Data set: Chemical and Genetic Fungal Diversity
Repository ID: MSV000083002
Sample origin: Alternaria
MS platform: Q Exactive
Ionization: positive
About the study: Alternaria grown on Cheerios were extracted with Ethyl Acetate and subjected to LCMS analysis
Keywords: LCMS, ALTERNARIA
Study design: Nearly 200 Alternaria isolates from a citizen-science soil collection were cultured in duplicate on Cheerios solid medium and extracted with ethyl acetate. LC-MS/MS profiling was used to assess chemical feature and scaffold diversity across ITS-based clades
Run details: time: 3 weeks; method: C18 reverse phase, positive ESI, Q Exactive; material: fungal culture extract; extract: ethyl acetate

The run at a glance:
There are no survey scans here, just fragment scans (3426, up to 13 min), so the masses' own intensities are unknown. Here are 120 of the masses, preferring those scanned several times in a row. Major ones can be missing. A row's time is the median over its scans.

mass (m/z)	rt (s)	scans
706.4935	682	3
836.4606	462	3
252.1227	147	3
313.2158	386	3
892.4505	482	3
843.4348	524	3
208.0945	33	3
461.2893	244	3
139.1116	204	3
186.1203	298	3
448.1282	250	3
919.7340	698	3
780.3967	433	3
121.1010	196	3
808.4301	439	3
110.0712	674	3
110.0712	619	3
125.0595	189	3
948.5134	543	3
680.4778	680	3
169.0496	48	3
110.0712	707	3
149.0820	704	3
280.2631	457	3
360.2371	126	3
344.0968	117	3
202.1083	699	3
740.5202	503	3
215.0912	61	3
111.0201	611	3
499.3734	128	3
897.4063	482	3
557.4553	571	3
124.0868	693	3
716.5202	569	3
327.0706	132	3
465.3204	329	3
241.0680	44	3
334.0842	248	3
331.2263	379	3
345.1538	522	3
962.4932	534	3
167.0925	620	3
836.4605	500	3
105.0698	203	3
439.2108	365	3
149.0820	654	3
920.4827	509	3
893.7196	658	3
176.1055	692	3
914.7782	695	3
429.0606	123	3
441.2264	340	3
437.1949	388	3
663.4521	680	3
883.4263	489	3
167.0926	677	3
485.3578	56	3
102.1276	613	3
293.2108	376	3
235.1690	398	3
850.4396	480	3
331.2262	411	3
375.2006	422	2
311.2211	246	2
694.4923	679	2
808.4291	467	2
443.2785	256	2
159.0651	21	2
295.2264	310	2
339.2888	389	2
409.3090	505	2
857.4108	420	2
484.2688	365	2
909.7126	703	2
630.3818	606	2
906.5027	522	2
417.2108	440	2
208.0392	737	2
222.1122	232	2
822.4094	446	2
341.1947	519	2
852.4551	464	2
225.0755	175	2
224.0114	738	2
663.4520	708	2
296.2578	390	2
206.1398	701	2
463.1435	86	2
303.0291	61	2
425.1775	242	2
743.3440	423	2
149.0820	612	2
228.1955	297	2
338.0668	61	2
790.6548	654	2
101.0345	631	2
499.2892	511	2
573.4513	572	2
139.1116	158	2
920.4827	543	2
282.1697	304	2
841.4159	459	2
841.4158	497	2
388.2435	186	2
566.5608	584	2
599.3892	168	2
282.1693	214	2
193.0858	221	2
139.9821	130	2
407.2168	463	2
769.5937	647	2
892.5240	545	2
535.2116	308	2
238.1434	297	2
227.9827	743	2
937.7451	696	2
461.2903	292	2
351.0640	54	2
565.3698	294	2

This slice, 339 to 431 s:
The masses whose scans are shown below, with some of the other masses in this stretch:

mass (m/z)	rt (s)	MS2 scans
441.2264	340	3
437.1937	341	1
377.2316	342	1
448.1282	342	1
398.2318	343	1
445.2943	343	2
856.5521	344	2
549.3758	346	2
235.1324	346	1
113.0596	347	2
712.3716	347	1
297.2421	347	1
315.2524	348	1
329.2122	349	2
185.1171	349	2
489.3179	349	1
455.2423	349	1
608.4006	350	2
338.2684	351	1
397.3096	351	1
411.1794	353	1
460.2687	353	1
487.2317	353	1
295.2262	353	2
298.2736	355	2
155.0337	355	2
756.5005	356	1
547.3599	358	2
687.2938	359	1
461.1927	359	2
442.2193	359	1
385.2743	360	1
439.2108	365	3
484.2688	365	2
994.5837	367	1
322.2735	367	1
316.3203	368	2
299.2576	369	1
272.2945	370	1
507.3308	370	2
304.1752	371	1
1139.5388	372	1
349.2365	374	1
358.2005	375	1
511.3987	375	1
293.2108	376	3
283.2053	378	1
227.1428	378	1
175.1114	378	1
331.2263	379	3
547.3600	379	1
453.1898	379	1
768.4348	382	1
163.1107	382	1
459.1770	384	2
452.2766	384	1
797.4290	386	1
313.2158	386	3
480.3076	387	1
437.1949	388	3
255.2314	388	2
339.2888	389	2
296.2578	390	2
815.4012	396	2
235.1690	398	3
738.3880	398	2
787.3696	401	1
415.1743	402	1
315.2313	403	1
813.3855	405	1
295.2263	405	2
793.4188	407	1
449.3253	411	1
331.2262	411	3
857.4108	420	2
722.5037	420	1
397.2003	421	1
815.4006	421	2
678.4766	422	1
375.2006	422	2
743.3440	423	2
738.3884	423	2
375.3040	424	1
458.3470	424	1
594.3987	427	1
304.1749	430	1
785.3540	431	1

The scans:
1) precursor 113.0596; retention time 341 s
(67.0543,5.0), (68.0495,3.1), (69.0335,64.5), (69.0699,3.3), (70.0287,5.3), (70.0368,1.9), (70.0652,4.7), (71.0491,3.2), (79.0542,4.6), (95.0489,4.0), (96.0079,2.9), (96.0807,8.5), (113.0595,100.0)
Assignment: Ion formula C6H9O2+; adduct and structure open. Estimated probability 1.00.
Peak formulas, by exact mass:
  67.0543 C5H7+ (CH2O2 lost)
  69.0335 C4H5O+ (C2H4O lost)
  69.0699 C5H9+ (CO2 lost)
  71.0491 C4H7O+ (C2H2O lost)
  95.0489 C6H7O+ (H2O lost)
  113.0595 C6H9O2+ precursor
Possible structures for C6H10O3 [M+H-H2O]+ (probability):
  0.39 (Hydroxyethyl)methacrylate, C=C(C)C(=O)OCCO
  0.61 none of these

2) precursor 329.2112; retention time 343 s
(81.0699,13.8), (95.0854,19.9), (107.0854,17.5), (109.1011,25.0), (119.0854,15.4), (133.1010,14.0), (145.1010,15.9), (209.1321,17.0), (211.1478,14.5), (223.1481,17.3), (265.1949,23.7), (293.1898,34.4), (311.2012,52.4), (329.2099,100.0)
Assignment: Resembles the [M+H]+ spectrum of Alfaxalone (CC(=O)C1CCC2C3CCC4CC(O)CCC4(C)C3C(=O)CC12C, m/z 333.2424); the precursor differs by -H4. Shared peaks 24, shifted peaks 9. That gives C21H28O3 ([M+H]+). The formula is firmer than the structure.
Peak formulas, by exact mass:
  81.0699 C6H9+
  95.0854 C7H11+
  107.0854 C8H11+
  109.1011 C8H13+
  119.0854 C9H11+
  133.1010 C10H13+
  145.1010 C11H13+
  209.1321 C16H17+
  211.1478 C16H19+
  223.1481 C17H19+
  293.1898 C21H25O+ (2 H2O lost)
  329.2099 C21H29O3+ precursor

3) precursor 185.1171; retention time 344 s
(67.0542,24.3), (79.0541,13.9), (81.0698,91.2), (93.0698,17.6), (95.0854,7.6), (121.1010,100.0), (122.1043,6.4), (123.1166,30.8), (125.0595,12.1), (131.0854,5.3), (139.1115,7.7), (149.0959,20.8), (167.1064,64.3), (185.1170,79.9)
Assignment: Likely formula C10H16O3 ([M+H]+, ion C10H17O3+). Estimated probability 0.94.
Peak formulas, by exact mass:
  67.0542 C5H7+
  79.0541 C6H7+
  81.0698 C6H9+
  93.0698 C7H9+ (C3H8O3 lost)
  95.0854 C7H11+ (C3H6O3 lost)
  121.1010 C9H13+ (CH2O2 + H2O lost)
  123.1166 C9H15+ (CH2O3 lost)
  125.0595 C7H9O2+ (C3H8O lost)
  131.0854 C10H11+ (3 H2O lost)
  139.1115 C9H15O+ (CH2O2 lost)
  149.0959 C10H13O+ (2 H2O lost)
  167.1064 C10H15O2+ (H2O lost)
  185.1170 C10H17O3+ precursor

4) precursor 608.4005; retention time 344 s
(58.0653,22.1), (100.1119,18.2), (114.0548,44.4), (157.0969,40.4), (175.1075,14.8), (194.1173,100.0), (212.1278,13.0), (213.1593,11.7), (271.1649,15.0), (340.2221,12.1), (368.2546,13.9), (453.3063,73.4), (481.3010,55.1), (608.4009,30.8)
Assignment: Likely formula C31H53N5O7 ([M+H]+, ion C31H54N5O7+). Estimated probability 1.00. Likely class: Peptidomimetics.
Peak formulas, by exact mass:
  58.0653 C3H8N+
  100.1119 C6H14N+
  114.0548 C5H8NO2+
  157.0969 C7H13N2O2+
  175.1075 C7H15N2O3+
  194.1173 C11H16NO2+
  212.1278 C11H18NO3+
  213.1593 C11H21N2O2+
  271.1649 C13H23N2O4+
  340.2221 C17H30N3O4+
  368.2546 C19H34N3O4+
  453.3063 C23H41N4O5+
  481.3010 C24H41N4O6+
  608.4009 C31H54N5O7+ precursor
Possible structures for C31H53N5O7 [M+H]+ (probability):
  0.07 CCC(C)C1NC(=O)C2CCCN2C(=O)C(C(C)CC)OC(=O)CCNC(=O)C(C)N(C)C(=O)C(C(C)CC)N(C)C1=O
  0.06 CCC(C)C1N=C(O)C2CCCN2C(=O)C(CC(C)C)OC(=O)CCN=C(O)C(C)N(C)C(=O)C(C(C)CC)N(C)C1=O
  0.87 none of these

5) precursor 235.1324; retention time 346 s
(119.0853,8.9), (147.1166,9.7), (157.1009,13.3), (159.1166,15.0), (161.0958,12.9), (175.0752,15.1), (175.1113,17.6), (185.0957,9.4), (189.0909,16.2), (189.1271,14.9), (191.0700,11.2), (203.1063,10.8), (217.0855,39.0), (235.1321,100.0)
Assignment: Ion formula C14H19O3+; adduct and structure open. Estimated probability 0.99. Likely class: Pyrans.
Peak formulas, by exact mass:
  119.0853 C9H11+
  147.1166 C11H15+ (C3H4O3 lost)
  157.1009 C12H13+ (C2H6O3 lost)
  159.1166 C12H15+ (C2H4O3 lost)
  161.0958 C11H13O+ (C3H6O2 lost)
  175.0752 C11H11O2+ (C3H8O lost)
  175.1113 C12H15O+ (C2H4O2 lost)
  185.0957 C13H13O+
  189.0909 C12H13O2+ (C2H6O lost)
  189.1271 C13H17O+ (CH2O2 lost)
  191.0700 C11H11O3+ (C3H8 lost)
  203.1063 C13H15O2+ (CH4O lost)
  235.1321 C14H19O3+ precursor
Possible structures for C14H18O3 [M+H]+ (probability):
  0.11 Phomenin B, CC=C(C)C=C(C)c1cc(OC)c(C)c(=O)o1
  0.07 CC=C(C)C=C(C)c1oc(=O)cc(OC)c1C
  0.82 none of these

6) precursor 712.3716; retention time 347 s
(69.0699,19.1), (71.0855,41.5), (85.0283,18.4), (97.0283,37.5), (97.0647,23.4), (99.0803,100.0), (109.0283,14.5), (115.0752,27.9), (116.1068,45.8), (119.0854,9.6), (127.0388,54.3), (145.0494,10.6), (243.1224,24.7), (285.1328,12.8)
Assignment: Tentative composition C32H58NO16+. Estimated probability 0.68.
Peak formulas, by exact mass:
  69.0699 C5H9+
  71.0855 C5H11+
  85.0283 C4H5O2+
  97.0283 C5H5O2+
  97.0647 C6H9O+
  99.0803 C6H11O+
  109.0283 C6H5O2+
  115.0752 C6H11O2+
  119.0854 C9H11+
  127.0388 C6H7O3+
  145.0494 C6H9O4+
  243.1224 C12H19O5+
  285.1328 C14H21O6+

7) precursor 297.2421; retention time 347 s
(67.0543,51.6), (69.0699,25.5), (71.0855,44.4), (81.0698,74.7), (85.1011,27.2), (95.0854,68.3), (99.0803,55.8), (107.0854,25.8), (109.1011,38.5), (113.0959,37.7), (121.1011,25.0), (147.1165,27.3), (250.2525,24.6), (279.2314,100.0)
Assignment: Ion formula C18H33O3+; adduct and structure open. Estimated probability 1.00.
Peak formulas, by exact mass:
  67.0543 C5H7+
  69.0699 C5H9+
  71.0855 C5H11+
  81.0698 C6H9+
  85.1011 C6H13+
  95.0854 C7H11+
  99.0803 C6H11O+
  107.0854 C8H11+
  109.1011 C8H13+
  113.0959 C7H13O+
  121.1011 C9H13+
  147.1165 C11H15+
  279.2314 C18H31O2+ (H2O lost)

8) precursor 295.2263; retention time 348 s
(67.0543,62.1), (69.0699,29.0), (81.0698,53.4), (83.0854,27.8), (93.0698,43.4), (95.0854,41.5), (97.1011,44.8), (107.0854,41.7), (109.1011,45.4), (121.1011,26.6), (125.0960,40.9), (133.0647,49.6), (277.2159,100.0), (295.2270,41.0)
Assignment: Ion formula C18H31O3+; adduct and structure open. Estimated probability 1.00.
Peak formulas, by exact mass:
  67.0543 C5H7+
  69.0699 C5H9+
  81.0698 C6H9+
  83.0854 C6H11+
  93.0698 C7H9+
  95.0854 C7H11+
  97.1011 C7H13+
  107.0854 C8H11+
  109.1011 C8H13+
  121.1011 C9H13+
  125.0960 C8H13O+
  133.0647 C9H9O+
  277.2159 C18H29O2+ (H2O lost)
  295.2270 C18H31O3+ precursor

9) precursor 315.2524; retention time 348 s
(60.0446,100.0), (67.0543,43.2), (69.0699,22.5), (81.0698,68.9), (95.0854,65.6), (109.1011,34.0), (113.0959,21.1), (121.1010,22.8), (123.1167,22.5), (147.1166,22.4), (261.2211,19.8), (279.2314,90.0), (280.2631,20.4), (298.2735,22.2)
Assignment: Ion formula C18H35O4+; adduct and structure open. Estimated probability 1.00.
Peak formulas, by exact mass:
  67.0543 C5H7+
  69.0699 C5H9+
  81.0698 C6H9+
  95.0854 C7H11+
  109.1011 C8H13+
  113.0959 C7H13O+
  121.1010 C9H13+
  123.1167 C9H15+
  147.1166 C11H15+
  261.2211 C18H29O+ (3 H2O lost)
  279.2314 C18H31O2+ (2 H2O lost)

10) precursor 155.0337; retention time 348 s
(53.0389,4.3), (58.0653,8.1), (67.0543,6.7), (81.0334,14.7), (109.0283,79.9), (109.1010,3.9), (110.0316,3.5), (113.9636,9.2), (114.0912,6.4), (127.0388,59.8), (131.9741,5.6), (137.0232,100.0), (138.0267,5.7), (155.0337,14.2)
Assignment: Likely formula C7H6O4 ([M+H]+, ion C7H7O4+). Estimated probability 0.90.
Peak formulas, by exact mass:
  53.0389 C4H5+
  67.0543 C5H7+ (C2O4 lost)
  81.0334 C5H5O+ (C2H2O3 lost)
  109.0283 C6H5O2+ (CH2O2 lost)
  127.0388 C6H7O3+ (CO lost)
  137.0232 C7H5O3+ (H2O lost)
  155.0337 C7H7O4+ precursor

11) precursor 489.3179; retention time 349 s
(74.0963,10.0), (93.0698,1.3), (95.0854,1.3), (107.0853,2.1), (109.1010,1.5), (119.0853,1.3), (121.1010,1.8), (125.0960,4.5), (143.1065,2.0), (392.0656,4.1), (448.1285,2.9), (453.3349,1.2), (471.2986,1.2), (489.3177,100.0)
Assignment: Likely formula C27H46O6 ([M+Na]+, ion C27H46NaO6+). This ion alone may not settle the call. Estimated probability 0.73.
Peak formulas, by exact mass:
  93.0698 C7H9+
  95.0854 C7H11+
  107.0853 C8H11+
  109.1010 C8H13+
  119.0853 C9H11+
  121.1010 C9H13+
  125.0960 C8H13O+
  143.1065 C8H15O2+
  489.3177 C27H46NaO6+ precursor

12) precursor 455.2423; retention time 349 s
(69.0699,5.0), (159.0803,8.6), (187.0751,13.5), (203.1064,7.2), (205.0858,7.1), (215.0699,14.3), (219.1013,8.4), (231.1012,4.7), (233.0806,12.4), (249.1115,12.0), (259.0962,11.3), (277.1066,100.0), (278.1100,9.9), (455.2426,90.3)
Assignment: Ion formula C27H35O6+; adduct and structure open. Estimated probability 0.96.
Peak formulas, by exact mass:
  69.0699 C5H9+
  159.0803 C11H11O+
  187.0751 C12H11O2+
  203.1064 C13H15O2+
  205.0858 C12H13O3+
  215.0699 C13H11O3+
  219.1013 C13H15O3+
  231.1012 C14H15O3+
  233.0806 C13H13O4+
  249.1115 C14H17O4+
  259.0962 C15H15O4+
  277.1066 C15H17O5+
  455.2426 C27H35O6+ precursor

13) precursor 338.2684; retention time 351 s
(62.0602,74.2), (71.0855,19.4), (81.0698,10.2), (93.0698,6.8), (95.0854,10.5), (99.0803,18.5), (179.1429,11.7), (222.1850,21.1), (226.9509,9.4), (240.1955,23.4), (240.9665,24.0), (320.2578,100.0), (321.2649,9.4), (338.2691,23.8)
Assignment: Likely the lipid NAE 18:3;O (C20H35NO3, [M+H]+). Estimated probability 0.82.
Peak formulas, by exact mass:
  62.0602 C2H8NO+
  71.0855 C5H11+
  81.0698 C6H9+
  93.0698 C7H9+
  95.0854 C7H11+
  99.0803 C6H11O+
  179.1429 C12H19O+
  222.1850 C14H24NO+
  240.1955 C14H26NO2+ (C6H10O lost)
  320.2578 C20H34NO2+ (H2O lost)
  338.2691 C20H36NO3+ precursor

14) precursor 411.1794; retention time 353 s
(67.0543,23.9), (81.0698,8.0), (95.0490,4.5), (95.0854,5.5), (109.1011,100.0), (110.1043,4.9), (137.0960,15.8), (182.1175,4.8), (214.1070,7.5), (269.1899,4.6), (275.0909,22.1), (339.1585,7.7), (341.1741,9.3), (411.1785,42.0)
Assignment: Tentative composition C24H27O6+. Estimated probability 0.60.
Peak formulas, by exact mass:
  67.0543 C5H7+
  81.0698 C6H9+
  95.0490 C6H7O+
  95.0854 C7H11+
  109.1011 C8H13+
  137.0960 C9H13O+
  275.0909 C15H15O5+
  339.1585 C21H23O4+ (C3H4O2 lost)
  341.1741 C21H25O4+ (C3H2O2 lost)
  411.1785 C24H27O6+ precursor

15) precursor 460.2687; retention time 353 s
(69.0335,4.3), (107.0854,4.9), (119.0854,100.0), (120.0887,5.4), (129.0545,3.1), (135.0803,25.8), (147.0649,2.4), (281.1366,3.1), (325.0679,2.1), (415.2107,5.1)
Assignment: Tentative composition C26H38NO6+. A better scan would help confirm this. Estimated probability 0.85.
Peak formulas, by exact mass:
  69.0335 C4H5O+
  107.0854 C8H11+
  119.0854 C9H11+
  135.0803 C9H11O+
  415.2107 C24H31O6+ (C2H7N lost)

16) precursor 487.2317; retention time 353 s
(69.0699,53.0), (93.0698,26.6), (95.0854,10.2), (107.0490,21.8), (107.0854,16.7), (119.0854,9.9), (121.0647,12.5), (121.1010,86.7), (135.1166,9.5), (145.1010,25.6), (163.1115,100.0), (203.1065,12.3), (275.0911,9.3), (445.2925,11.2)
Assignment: Likely formula C27H34O8 ([M+H]+, ion C27H35O8+). Estimated probability 0.76.
Peak formulas, by exact mass:
  69.0699 C5H9+
  93.0698 C7H9+
  95.0854 C7H11+
  107.0490 C7H7O+
  107.0854 C8H11+
  119.0854 C9H11+
  121.0647 C8H9O+
  121.1010 C9H13+
  135.1166 C10H15+
  145.1010 C11H13+
  163.1115 C11H15O+
  203.1065 C13H15O2+
  275.0911 C15H15O5+

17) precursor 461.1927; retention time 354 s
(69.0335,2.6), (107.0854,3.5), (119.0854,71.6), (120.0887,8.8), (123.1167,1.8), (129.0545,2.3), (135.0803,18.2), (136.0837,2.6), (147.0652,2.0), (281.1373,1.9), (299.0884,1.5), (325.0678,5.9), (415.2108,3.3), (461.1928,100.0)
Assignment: Likely formula C26H30O6 ([M+Na]+, ion C26H30NaO6+). A better scan would help confirm this. Estimated probability 0.72.
Peak formulas, by exact mass:
  107.0854 C8H11+
  119.0854 C9H11+
  135.0803 C9H11O+
  325.0678 C16H14NaO6+
  461.1928 C26H30NaO6+ precursor

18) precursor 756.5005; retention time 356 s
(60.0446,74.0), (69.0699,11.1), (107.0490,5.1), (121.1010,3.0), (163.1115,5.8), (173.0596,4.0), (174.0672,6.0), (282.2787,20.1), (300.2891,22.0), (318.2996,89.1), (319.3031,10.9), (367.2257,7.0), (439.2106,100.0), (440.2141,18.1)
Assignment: Fragments with one fitting formula: 163.1115 C11H15O+, 107.0490 C7H7O+, 69.0699 C5H9+, 60.0446 C2H6NO+. No confident formula. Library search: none.

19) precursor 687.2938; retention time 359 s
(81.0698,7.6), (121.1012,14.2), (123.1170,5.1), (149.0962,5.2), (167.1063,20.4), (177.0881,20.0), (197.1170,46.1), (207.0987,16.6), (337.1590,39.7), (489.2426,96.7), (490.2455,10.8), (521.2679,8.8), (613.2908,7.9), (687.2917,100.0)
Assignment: Fragments with one fitting formula: 149.0962 C10H13O+, 123.1170 C9H15+, 121.1012 C9H13+, 81.0698 C6H9+. No confident formula. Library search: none.

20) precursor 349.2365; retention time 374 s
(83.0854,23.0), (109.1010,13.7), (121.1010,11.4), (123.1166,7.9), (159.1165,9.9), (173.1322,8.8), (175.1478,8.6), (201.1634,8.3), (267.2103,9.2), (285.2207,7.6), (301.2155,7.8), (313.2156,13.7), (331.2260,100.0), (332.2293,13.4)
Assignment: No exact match. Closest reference: aphidicolin, CC1(CO)C(O)CCC2(C)C1CCC1CC3CC12CCC3(O)CO ([M+H-H2O]+ 321.2424), shifted by +27.9949 (+CO). 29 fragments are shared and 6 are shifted. That gives C21H33O4+. Treat the relationship as a lead only.
Peak formulas, by exact mass:
  109.1010 C8H13+
  121.1010 C9H13+
  123.1166 C9H15+
  159.1165 C12H15+
  173.1322 C13H17+
  175.1478 C13H19+
  201.1634 C15H21+
  267.2103 C20H27+
  285.2207 C20H29O+ (CH2O2 + H2O lost)
  301.2155 C20H29O2+ (CH4O2 lost)
  313.2156 C21H29O2+ (2 H2O lost)
  331.2260 C21H31O3+ (H2O lost)

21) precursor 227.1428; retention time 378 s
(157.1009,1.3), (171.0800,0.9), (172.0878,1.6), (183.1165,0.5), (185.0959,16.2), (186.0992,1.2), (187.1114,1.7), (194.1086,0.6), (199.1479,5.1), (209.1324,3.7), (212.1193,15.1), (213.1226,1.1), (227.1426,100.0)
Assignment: Ion formula C16H19O+; adduct and structure open. Estimated probability 1.00.
Peak formulas, by exact mass:
  157.1009 C12H13+ (C4H6O lost)
  171.0800 C12H11O+ (C4H8 lost)
  185.0959 C13H13O+ (C3H6 lost)
  187.1114 C13H15O+ (C3H4 lost)
  199.1479 C15H19+ (CO lost)
  209.1324 C16H17+ (H2O lost)
  212.1193 C15H16O+•
  227.1426 C16H19O+ precursor

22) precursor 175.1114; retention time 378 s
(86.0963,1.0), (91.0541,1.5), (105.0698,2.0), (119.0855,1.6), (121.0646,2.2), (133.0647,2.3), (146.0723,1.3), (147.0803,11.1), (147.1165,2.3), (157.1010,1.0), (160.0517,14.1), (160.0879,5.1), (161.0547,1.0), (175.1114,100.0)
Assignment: Ion formula C12H15O+; adduct and structure open. Estimated probability 0.95.
Peak formulas, by exact mass:
  91.0541 C7H7+ (C5H8O lost)
  105.0698 C8H9+ (C4H6O lost)
  119.0855 C9H11+ (C3H4O lost)
  121.0646 C8H9O+ (C4H6 lost)
  133.0647 C9H9O+ (C3H6 lost)
  147.0803 C10H11O+ (C2H4 lost)
  147.1165 C11H15+ (CO lost)
  157.1010 C12H13+ (H2O lost)
  160.0879 C11H12O+•
  175.1114 C12H15O+ precursor

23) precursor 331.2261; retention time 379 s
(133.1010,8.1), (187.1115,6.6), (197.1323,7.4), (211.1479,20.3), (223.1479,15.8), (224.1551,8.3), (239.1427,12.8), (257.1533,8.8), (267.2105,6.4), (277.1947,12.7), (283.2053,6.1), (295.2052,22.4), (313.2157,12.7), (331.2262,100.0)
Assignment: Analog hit: 1beta-Hydroxycholic acid | CC(CCC(=O)O)C1CCC2C3C(O)CC4CC(O)CC(O)C4(C)C3CC(O)C12C | [M+H-2H2O]+ | delta -58.0419 | -C3H6O. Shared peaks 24, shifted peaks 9. That gives C21H31O3+. The scaffold is a hypothesis.
Peak formulas, by exact mass:
  133.1010 C10H13+
  187.1115 C13H15O+
  197.1323 C15H17+
  211.1479 C16H19+
  277.1947 C21H25+ (3 H2O lost)
  295.2052 C21H27O+ (2 H2O lost)
  313.2157 C21H29O2+ (H2O lost)
  331.2262 C21H31O3+ precursor

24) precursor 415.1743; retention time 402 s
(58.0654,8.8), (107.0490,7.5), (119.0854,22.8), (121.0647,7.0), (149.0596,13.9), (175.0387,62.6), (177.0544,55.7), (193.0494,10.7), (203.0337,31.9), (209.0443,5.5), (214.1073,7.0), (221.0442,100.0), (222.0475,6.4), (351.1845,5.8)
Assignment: Ion formula C23H27O7+; adduct and structure open. Estimated probability 0.95.
Peak formulas, by exact mass:
  107.0490 C7H7O+
  119.0854 C9H11+
  121.0647 C8H9O+
  149.0596 C9H9O2+
  175.0387 C10H7O3+
  177.0544 C10H9O3+
  193.0494 C10H9O4+
  203.0337 C11H7O4+
  209.0443 C10H9O5+
  221.0442 C11H9O5+

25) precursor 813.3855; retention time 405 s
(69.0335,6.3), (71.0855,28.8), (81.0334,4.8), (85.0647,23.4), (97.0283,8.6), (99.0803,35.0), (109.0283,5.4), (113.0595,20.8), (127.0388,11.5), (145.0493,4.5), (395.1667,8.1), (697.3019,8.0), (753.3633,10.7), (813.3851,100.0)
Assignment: Likely formula C38H62O17 ([M+Na]+, ion C38H62NaO17+). Estimated probability 0.74.
Peak formulas, by exact mass:
  69.0335 C4H5O+
  71.0855 C5H11+
  81.0334 C5H5O+
  85.0647 C5H9O+
  97.0283 C5H5O2+
  99.0803 C6H11O+
  109.0283 C6H5O2+
  113.0595 C6H9O2+
  127.0388 C6H7O3+
  145.0493 C6H9O4+
  395.1667 C18H28NaO8+
  697.3019 C32H50NaO15+
  753.3633 C36H58NaO15+ (C2H4O2 lost)
  813.3851 C38H62NaO17+ precursor

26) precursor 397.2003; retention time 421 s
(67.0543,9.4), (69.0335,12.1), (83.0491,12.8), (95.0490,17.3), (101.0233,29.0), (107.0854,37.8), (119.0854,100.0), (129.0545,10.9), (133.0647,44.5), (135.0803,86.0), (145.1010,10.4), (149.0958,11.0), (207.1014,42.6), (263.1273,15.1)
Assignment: Tentative composition C24H29O5+. Estimated probability 0.74.
Peak formulas, by exact mass:
  67.0543 C5H7+
  69.0335 C4H5O+
  83.0491 C5H7O+
  95.0490 C6H7O+
  101.0233 C4H5O3+
  107.0854 C8H11+
  119.0854 C9H11+
  129.0545 C6H9O3+
  133.0647 C9H9O+
  135.0803 C9H11O+
  145.1010 C11H13+
  149.0958 C10H13O+
  207.1014 C12H15O3+
  263.1273 C15H19O4+

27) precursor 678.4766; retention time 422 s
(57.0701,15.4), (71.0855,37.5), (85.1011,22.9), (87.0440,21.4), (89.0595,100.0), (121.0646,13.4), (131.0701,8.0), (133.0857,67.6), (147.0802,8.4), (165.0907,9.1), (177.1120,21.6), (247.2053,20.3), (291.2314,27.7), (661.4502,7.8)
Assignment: Ion formula C35H68NO11+; adduct and structure open. Estimated probability 0.99. Likely class: Phenol ethers.
Peak formulas, by exact mass:
  57.0701 C4H9+
  71.0855 C5H11+
  85.1011 C6H13+
  87.0440 C4H7O2+
  89.0595 C4H9O2+
  121.0646 C8H9O+
  131.0701 C6H11O3+
  133.0857 C6H13O3+
  147.0802 C10H11O+
  165.0907 C10H13O2+
  177.1120 C8H17O4+
  247.2053 C17H27O+
  291.2314 C19H31O2+
  661.4502 C35H65O11+ (NH3 lost)

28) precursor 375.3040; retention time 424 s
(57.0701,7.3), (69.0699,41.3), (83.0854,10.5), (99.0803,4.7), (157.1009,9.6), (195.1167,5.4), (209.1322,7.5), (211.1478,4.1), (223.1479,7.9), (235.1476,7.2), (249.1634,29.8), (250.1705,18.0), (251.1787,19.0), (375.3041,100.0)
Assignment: Ion formula C28H39+; adduct and structure open. Estimated probability 1.00.
Peak formulas, by exact mass:
  57.0701 C4H9+
  69.0699 C5H9+
  83.0854 C6H11+
  157.1009 C12H13+
  195.1167 C15H15+
  209.1322 C16H17+
  211.1478 C16H19+
  223.1479 C17H19+
  235.1476 C18H19+
  249.1634 C19H21+
  250.1705 C19H22+•
  251.1787 C19H23+
  375.3041 C28H39+ precursor

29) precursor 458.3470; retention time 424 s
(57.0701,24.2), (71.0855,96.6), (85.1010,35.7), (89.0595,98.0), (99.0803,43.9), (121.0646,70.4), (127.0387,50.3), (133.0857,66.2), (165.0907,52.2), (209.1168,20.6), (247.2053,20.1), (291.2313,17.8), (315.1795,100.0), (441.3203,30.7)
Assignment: Ion formula C25H48NO6+; adduct and structure open. Estimated probability 1.00.
Peak formulas, by exact mass:
  57.0701 C4H9+
  71.0855 C5H11+
  85.1010 C6H13+
  99.0803 C6H11O+
  121.0646 C8H9O+
  127.0387 C6H7O3+
  165.0907 C10H13O2+
  209.1168 C12H17O3+
  247.2053 C17H27O+
  315.1795 C16H27O6+
  441.3203 C25H45O6+ (NH3 lost)

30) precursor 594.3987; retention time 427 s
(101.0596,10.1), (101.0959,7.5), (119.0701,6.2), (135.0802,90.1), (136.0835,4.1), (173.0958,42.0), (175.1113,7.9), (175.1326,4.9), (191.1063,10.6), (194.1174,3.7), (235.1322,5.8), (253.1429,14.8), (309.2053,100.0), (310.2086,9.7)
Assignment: Likely formula C33H52O8 ([M+NH4]+, ion C33H56NO8+). Estimated probability 0.99. Likely class: Benzene and substituted derivatives.
Peak formulas, by exact mass:
  101.0596 C5H9O2+
  101.0959 C6H13O+
  119.0701 C5H11O3+
  135.0802 C9H11O+
  173.0958 C12H13O+
  175.1113 C12H15O+
  175.1326 C9H19O3+
  191.1063 C12H15O2+
  235.1322 C14H19O3+
  253.1429 C14H21O4+
  309.2053 C18H29O4+
Possible structures for C33H52O8 [M+NH4]+ (probability):
  0.21 CCCCOCCOCC(O)COc1ccc(C(C)(C)c2ccc(OCC(O)COCCOCCCC)cc2)cc1 (in silico)
  0.79 none of these

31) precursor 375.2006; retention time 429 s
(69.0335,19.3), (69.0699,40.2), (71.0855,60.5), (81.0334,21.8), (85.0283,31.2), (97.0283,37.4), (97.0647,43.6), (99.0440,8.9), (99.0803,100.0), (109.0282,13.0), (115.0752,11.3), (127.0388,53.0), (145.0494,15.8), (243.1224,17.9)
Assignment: Ion formula C18H31O8+; adduct and structure open. Estimated probability 0.93. Likely class: Saccharolipids.
Peak formulas, by exact mass:
  69.0335 C4H5O+
  69.0699 C5H9+
  71.0855 C5H11+
  81.0334 C5H5O+
  85.0283 C4H5O2+
  97.0283 C5H5O2+
  97.0647 C6H9O+
  99.0440 C5H7O2+
  99.0803 C6H11O+
  109.0282 C6H5O2+
  115.0752 C6H11O2+
  127.0388 C6H7O3+
  145.0494 C6H9O4+
  243.1224 C12H19O5+

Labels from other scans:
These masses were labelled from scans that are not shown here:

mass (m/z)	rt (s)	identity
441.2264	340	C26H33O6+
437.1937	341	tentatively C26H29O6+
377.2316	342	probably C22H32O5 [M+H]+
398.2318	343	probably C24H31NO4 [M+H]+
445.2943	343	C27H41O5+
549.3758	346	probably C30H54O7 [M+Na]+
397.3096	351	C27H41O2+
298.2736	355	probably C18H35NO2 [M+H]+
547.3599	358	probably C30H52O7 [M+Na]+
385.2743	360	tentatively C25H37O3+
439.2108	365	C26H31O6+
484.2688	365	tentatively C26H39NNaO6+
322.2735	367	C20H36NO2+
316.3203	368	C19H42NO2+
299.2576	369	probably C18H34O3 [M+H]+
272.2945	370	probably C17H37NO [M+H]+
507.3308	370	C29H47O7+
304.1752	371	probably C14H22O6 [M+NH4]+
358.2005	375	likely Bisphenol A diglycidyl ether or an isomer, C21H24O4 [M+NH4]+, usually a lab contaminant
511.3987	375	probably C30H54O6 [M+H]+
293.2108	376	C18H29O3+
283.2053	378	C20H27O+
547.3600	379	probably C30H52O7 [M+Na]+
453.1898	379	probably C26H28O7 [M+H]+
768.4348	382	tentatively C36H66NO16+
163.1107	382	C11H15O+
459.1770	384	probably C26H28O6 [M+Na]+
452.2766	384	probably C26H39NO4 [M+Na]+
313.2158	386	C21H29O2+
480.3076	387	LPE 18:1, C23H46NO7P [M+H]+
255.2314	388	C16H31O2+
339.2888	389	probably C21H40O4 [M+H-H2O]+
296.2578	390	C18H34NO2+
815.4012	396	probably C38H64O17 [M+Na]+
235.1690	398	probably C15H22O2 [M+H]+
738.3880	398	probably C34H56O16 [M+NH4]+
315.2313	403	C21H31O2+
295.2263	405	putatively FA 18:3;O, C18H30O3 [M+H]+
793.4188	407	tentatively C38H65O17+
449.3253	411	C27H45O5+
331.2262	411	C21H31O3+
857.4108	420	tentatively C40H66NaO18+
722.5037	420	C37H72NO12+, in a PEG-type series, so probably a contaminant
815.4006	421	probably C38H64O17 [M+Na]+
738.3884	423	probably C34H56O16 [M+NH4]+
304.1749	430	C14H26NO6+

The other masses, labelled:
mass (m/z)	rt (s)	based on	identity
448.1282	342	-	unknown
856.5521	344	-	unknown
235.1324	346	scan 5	C14H19O3+
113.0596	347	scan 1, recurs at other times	C6H9O2+ (perhaps background, or a peak's tail)
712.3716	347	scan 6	tentatively C32H58NO16+
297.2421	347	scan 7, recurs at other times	C18H33O3+ (perhaps background, or a peak's tail)
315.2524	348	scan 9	C18H35O4+
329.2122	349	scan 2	probably C21H28O3 [M+H]+
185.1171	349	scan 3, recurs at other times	probably C10H16O3 [M+H]+ (perhaps background, or a peak's tail)
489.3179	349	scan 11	probably C27H46O6 [M+Na]+
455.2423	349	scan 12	C27H35O6+
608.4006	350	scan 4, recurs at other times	probably C31H53N5O7 [M+H]+ (perhaps background, or a peak's tail)
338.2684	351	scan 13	likely NAE 18:3;O, C20H35NO3 [M+H]+
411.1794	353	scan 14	tentatively C24H27O6+
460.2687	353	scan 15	tentatively C26H38NO6+
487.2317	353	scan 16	probably C27H34O8 [M+H]+
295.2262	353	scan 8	C18H31O3+
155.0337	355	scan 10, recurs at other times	probably C7H6O4 [M+H]+ (perhaps background, or a peak's tail)
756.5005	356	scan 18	unknown
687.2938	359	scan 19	unknown
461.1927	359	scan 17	probably C26H30O6 [M+Na]+
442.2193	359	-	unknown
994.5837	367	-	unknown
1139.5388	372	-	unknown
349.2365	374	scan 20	C21H33O4+
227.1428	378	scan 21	C16H19O+
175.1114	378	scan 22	C12H15O+
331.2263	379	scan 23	C21H31O3+
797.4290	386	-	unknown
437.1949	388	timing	probably [M+H]+ of the molecule that gives 459.1770 (C26H28O6)
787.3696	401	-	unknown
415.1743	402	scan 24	C23H27O7+
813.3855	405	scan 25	probably C38H62O17 [M+Na]+
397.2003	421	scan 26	tentatively C24H29O5+
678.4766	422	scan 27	C35H68NO11+, in a PEG-type series, so probably a contaminant
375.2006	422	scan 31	C18H31O8+
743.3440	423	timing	probably [M+Na]+ of the molecule that gives 738.3884 (C34H56O16)
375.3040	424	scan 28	C28H39+
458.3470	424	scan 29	C25H48NO6+, in a PEG-type series, so probably a contaminant
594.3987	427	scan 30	probably C33H52O8 [M+NH4]+
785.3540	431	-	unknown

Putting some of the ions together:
- At 384 s, 2 masses probably come from one molecule, C26H28O6: 459.1770 [M+Na]+ and 437.1949 [M+H]+.
- At 423 s, 2 masses probably come from one molecule, C34H56O16: 738.3884 [M+NH4]+ and 743.3440 [M+Na]+.